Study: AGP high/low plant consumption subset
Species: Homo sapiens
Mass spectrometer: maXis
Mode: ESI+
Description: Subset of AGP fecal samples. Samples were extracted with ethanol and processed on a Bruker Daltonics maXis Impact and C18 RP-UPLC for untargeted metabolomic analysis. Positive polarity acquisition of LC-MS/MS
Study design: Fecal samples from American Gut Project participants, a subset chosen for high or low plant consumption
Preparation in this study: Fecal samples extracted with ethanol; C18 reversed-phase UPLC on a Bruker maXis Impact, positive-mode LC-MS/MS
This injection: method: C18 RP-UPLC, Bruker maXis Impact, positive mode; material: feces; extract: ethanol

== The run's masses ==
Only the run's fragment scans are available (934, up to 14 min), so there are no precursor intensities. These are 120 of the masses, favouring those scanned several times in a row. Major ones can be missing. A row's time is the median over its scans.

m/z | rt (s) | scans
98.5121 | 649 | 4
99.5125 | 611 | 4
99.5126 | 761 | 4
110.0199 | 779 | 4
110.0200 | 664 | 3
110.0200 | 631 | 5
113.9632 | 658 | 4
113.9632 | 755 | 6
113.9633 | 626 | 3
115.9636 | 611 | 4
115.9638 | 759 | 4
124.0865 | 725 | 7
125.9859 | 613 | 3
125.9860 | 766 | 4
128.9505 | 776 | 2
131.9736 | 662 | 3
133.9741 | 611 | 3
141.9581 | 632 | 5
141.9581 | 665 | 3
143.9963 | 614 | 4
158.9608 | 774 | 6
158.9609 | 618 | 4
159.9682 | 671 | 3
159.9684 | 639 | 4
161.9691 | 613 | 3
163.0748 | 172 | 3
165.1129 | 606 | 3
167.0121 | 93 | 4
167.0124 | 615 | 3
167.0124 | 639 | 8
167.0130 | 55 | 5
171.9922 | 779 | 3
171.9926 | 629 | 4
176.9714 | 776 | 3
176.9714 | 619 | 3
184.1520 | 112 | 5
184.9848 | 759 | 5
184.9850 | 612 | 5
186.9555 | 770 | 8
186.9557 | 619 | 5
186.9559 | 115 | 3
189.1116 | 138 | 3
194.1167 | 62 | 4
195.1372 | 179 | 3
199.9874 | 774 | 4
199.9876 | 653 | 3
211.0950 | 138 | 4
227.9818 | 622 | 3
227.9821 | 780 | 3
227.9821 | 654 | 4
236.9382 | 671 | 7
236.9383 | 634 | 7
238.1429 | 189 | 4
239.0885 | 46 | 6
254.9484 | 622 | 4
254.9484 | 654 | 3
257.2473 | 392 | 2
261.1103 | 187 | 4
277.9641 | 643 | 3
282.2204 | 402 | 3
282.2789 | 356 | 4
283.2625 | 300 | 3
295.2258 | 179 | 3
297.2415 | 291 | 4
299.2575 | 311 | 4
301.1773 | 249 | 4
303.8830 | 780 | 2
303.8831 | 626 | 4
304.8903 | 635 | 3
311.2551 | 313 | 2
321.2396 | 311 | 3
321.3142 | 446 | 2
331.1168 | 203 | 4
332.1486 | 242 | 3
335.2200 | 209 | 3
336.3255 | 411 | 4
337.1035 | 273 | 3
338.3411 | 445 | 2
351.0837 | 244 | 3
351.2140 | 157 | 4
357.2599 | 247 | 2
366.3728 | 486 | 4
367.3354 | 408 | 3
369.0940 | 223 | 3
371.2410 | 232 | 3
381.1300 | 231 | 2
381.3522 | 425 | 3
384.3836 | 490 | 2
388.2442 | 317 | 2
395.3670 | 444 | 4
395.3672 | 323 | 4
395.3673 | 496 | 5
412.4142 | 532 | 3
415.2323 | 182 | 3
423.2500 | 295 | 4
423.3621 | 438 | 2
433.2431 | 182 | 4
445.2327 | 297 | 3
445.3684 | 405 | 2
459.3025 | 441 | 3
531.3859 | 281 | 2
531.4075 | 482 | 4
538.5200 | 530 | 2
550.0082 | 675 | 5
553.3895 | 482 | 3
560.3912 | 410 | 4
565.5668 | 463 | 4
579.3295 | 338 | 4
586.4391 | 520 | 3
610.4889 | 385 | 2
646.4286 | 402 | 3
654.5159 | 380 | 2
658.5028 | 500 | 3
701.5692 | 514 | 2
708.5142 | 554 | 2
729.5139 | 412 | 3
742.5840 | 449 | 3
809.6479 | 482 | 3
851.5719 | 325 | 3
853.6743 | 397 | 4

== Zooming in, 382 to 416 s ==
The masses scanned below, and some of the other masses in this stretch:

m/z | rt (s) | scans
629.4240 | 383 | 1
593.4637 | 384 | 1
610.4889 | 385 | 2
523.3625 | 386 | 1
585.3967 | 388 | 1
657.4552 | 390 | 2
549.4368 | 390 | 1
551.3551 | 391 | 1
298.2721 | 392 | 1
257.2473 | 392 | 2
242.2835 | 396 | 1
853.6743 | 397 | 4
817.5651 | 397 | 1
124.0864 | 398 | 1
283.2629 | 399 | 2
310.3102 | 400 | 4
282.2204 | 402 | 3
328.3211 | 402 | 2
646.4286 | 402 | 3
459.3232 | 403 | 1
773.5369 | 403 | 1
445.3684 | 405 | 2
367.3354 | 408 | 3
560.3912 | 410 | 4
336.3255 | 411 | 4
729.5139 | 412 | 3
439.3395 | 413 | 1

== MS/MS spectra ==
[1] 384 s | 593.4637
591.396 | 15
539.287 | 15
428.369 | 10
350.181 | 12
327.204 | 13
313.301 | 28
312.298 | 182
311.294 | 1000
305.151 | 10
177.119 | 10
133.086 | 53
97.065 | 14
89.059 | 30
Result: [M+H]+ of C32H64O9; a weak lead is CCCCCCCCCCCCCCCCCC(=O)OCCOCCOCCOCCOCCOCCOCCO or something close to it.
Peaks:
- 311.294 C20H39O2+

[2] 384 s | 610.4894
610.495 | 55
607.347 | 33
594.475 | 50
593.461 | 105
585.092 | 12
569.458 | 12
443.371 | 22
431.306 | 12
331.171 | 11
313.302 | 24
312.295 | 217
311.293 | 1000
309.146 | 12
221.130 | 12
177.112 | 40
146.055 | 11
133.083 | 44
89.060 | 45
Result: Comes out with scan 1, and together they fit one molecule, C32H64O9, as [M+H]+ there and [M+NH4]+ here. So this ion is probably C32H68NO9+.
Peaks:
- 311.293 C20H39O2+
- 593.461 C32H65O9+ (NH3 lost)
- 610.495 precursor

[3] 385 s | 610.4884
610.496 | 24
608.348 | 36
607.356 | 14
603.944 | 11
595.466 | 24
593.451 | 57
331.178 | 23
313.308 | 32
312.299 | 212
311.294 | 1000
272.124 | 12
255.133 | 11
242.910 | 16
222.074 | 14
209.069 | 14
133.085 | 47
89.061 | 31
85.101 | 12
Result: Elutes with scan 1, and together they fit one molecule, C32H64O9, as [M+H]+ there and [M+NH4]+ here. That would make the ion C32H68NO9+.
Peaks:
- 311.294 C20H39O2+

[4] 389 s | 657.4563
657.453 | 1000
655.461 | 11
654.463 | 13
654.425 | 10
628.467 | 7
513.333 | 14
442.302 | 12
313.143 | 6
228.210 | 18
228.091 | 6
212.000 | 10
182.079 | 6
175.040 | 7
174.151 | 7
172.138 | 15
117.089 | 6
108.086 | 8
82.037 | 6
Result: Best ion formula, uncertain: C34H66NaO10+. A better scan would help confirm this.

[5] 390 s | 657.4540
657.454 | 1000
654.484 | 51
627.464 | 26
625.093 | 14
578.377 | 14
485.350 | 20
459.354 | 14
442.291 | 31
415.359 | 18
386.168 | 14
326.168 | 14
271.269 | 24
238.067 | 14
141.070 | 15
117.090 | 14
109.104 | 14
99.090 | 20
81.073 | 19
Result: Best ion formula, uncertain: C34H66NaO10+. A better scan would help confirm this.

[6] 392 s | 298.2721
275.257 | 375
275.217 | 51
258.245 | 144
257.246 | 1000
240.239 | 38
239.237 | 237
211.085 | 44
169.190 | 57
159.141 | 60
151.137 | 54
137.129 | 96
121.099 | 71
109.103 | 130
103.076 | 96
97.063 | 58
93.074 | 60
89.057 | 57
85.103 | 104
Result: Best ion formula, uncertain: C18H36NO2+. This ion alone may not settle the call.
Peaks:
- 103.076 C5H11O2+
- 239.237 C16H31O+ (C2H5NO lost)
- 257.246 C16H33O2+ (C2H3N lost)

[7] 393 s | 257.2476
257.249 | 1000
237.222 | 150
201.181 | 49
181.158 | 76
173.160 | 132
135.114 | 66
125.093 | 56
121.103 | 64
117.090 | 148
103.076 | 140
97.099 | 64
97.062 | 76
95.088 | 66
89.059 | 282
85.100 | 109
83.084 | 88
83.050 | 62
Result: Ion C16H33O2+, likely [M+H]+ of C16H32O2; structure open.

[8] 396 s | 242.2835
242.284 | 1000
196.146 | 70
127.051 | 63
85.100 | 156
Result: The ion is C16H36N+. Likely class: Organonitrogen compounds.
Peaks:
- 85.100 C6H13+
- 242.284 precursor

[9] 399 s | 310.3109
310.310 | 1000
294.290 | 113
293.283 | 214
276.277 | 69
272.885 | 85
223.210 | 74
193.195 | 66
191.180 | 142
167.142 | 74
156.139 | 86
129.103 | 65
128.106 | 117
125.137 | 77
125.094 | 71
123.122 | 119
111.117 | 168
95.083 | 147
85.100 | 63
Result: Best ion formula, uncertain: C20H40NO+.

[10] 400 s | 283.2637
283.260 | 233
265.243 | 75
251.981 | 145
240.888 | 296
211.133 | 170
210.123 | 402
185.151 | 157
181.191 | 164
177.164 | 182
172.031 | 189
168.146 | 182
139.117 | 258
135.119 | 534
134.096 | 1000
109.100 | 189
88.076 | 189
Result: The ion is C18H35O2+. A better scan would help confirm this.

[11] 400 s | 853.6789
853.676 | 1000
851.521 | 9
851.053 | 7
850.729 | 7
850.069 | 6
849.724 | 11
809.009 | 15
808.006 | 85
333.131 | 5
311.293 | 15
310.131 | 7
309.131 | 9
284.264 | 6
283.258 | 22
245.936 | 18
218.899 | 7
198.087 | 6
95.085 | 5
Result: Best ion formula, uncertain: C48H94NaO10+.

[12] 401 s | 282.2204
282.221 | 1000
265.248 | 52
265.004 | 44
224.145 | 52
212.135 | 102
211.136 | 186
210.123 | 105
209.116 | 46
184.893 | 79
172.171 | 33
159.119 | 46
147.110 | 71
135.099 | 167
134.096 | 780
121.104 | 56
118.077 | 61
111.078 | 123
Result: Ranked ion formulas (unconfirmed): C20H28N+ 0.17.

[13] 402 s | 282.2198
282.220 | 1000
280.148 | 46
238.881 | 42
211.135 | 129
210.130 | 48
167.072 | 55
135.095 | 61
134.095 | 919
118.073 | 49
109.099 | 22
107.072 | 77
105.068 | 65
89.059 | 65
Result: Best ion formula, uncertain: C20H28N+. A better scan would help confirm this.
Structure candidates for C20H27N [M+H]+, most likely first:
- N-phenyl-4-(2,4,4-trimethylpentan-2-yl)aniline, CC(C)(C)CC(C)(C)c1ccc(Nc2ccccc2)cc1: 0.25
- DBDPA, CC(C)(C)c1ccc(Nc2ccc(C(C)(C)C)cc2)cc1: 0.05
- 4-(2-methylheptan-2-yl)-N-phenylaniline, CCCCCC(C)(C)c1ccc(Nc2ccccc2)cc1: 0.03
- other: 0.67
Peaks:
- 134.095 C9H12N+
- 211.135 C15H17N+•
- 282.220 precursor

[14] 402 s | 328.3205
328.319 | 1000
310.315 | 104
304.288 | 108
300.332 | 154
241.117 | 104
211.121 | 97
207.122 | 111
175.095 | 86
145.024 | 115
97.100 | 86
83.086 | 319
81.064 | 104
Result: The ion is C20H42NO2+.

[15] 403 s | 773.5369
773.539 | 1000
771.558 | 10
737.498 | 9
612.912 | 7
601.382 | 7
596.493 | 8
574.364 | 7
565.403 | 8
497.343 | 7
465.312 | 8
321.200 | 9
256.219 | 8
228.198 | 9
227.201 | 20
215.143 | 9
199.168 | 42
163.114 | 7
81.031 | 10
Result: Ion C40H78NaO12+, likely [M+Na]+ of C40H78O12; structure open. This ion alone may not settle the call.
Peaks:
- 81.031 C3H6NaO+
- 199.168 C12H23O2+
- 215.143 C15H19O+
- 227.201 C14H27O2+
- 256.219 C19H28+•
- 497.343 C26H50NaO7+
- 773.539 precursor

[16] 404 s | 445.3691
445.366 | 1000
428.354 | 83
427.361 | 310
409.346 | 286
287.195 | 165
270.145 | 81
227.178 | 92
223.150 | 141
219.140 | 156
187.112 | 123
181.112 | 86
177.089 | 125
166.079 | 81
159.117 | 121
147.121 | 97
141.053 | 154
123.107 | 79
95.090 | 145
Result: Best ion formula, uncertain: C29H49O3+. A better scan would help confirm this.

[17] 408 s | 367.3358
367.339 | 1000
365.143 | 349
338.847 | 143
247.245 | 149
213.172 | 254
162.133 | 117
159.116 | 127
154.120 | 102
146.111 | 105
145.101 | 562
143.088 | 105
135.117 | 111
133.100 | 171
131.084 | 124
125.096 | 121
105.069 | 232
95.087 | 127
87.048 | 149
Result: Unassigned.

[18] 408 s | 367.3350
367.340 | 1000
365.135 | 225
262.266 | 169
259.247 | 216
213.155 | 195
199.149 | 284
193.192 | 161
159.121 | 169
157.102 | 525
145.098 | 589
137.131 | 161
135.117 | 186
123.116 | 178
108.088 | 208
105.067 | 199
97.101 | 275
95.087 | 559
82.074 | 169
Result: Unassigned.

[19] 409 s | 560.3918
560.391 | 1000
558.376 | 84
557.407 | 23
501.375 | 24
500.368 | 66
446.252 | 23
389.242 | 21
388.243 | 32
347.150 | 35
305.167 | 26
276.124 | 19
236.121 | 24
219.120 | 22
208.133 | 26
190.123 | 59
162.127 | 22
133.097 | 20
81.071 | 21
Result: Mass differences fit C2H4O2 to 500.368.

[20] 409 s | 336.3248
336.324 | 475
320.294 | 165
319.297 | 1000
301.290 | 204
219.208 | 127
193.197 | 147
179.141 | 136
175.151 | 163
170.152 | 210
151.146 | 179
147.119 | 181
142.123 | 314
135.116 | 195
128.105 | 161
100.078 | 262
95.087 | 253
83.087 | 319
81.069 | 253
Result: Tentatively the lipid FA 22:2 amide (C22H41NO, [M+H]+).

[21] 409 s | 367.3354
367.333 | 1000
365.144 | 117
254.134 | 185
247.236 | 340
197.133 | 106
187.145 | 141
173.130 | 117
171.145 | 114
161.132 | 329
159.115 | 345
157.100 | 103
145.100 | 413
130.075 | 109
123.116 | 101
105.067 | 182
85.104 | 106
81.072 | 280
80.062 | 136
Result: Best ion formula, uncertain: C27H43+. Much of the strong signal is not assigned to this ion.

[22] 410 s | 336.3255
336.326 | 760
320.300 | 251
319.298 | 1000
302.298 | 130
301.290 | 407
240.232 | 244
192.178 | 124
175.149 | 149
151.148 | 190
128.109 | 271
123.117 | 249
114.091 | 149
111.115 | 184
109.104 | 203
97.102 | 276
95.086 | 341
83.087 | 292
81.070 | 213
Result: Tentatively the lipid FA 22:2 amide (C22H41NO, [M+H]+).

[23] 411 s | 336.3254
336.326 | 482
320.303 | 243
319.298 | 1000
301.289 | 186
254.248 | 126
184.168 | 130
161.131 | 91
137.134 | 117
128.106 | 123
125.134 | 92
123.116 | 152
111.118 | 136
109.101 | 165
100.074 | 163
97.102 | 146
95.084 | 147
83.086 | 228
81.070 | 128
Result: Tentatively the lipid FA 22:2 amide (C22H41NO, [M+H]+).
Peaks:
- 81.070 C6H9+
- 83.086 C6H11+
- 95.084 C7H11+
- 109.101 C8H13+
- 123.116 C9H15+
- 128.106 C7H14NO+
- 161.131 C12H17+
- 254.248 C16H32NO+ (C6H10 lost)
- 301.289 C22H37+ (H2O + NH3 lost)
- 319.298 C22H39O+ (NH3 lost)
- 336.326 precursor

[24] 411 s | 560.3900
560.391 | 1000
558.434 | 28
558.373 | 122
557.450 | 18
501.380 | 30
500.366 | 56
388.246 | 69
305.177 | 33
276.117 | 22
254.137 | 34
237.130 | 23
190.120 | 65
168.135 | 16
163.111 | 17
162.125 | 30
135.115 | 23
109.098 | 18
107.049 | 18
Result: Ranked ion formulas (unconfirmed): C28H54N3O8+ 0.16.

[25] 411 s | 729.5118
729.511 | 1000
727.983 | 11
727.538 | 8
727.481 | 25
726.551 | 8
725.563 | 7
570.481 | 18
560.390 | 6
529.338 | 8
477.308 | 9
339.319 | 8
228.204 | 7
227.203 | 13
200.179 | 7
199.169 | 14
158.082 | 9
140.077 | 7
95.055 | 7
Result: Best ion formula, uncertain: C38H74NaO11+. This ion alone may not settle the call.

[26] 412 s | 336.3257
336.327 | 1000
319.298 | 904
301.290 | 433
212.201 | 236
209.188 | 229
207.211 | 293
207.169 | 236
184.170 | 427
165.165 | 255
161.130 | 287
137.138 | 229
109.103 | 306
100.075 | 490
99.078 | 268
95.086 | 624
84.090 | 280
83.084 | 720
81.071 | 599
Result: Tentatively the lipid FA 22:2 amide (C22H41NO, [M+H]+).

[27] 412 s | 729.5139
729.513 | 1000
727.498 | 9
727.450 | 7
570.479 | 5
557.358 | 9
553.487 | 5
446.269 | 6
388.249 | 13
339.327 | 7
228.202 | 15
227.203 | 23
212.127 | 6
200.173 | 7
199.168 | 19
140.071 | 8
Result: Best ion formula, uncertain: C38H74NaO11+. This ion alone may not settle the call.

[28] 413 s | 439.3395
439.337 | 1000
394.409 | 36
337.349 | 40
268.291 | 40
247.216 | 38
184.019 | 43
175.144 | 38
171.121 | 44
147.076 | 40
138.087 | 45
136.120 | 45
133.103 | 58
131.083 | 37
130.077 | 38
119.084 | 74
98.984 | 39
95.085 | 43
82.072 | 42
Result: Best ion formula, uncertain: C24H48NaO5+. This ion alone may not settle the call.

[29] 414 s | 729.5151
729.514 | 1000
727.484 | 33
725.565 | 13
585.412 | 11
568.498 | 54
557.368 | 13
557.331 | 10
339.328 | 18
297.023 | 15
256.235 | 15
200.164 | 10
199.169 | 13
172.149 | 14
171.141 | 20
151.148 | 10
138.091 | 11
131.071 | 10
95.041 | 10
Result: Best ion formula, uncertain: C38H74NaO11+. This ion alone may not settle the call.

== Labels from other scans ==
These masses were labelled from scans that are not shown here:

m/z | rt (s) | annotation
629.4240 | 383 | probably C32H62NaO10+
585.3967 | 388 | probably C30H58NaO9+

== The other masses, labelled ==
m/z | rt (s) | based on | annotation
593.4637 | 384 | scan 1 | tentatively CCCCCCCCCCCCCCCCCC(=O)OCCOCCOCCOCCOCCOCCOCCO or an isomer, C32H64O9 [M+H]+, usually a lab contaminant
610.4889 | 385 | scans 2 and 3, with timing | probably [M+NH4]+ of the molecule that gives 593.4637 (tentatively CCCCCCCCCCCCCCCCCC(=O)OCCOCCOCCOCCOCCOCCOCCO or an isomer), usually a lab contaminant
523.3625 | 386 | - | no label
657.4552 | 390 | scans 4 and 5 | tentatively C34H66NaO10+
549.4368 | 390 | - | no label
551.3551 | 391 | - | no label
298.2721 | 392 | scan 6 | tentatively C18H36NO2+
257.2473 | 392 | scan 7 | probably C16H32O2 [M+H]+
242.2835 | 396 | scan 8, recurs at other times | C16H36N+ (perhaps background, or a peak's tail)
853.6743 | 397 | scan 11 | tentatively C48H94NaO10+
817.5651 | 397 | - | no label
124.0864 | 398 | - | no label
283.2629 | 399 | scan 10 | probably C18H35O2+
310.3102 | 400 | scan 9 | tentatively C20H40NO+
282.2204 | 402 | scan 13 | tentatively C20H28N+
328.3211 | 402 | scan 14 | probably C20H42NO2+
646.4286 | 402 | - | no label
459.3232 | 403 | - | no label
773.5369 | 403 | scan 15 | probably C40H78O12 [M+Na]+
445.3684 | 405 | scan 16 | tentatively C29H49O3+
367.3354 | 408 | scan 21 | tentatively C27H43+ (the spectrum may be mixed)
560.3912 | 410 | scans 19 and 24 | no label
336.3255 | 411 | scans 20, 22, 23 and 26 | tentatively FA 22:2 amide, C22H41NO [M+H]+, usually a lab contaminant
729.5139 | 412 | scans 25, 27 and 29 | tentatively C38H74NaO11+
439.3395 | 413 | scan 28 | tentatively C24H48NaO5+

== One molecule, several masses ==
- At 384 s, 2 masses probably come from one molecule, tentatively CCCCCCCCCCCCCCCCCC(=O)OCCOCCOCCOCCOCCOCCOCCO or an isomer (C32H64O9), usually a lab contaminant: 593.4637 [M+H]+ and 610.4889 [M+NH4]+.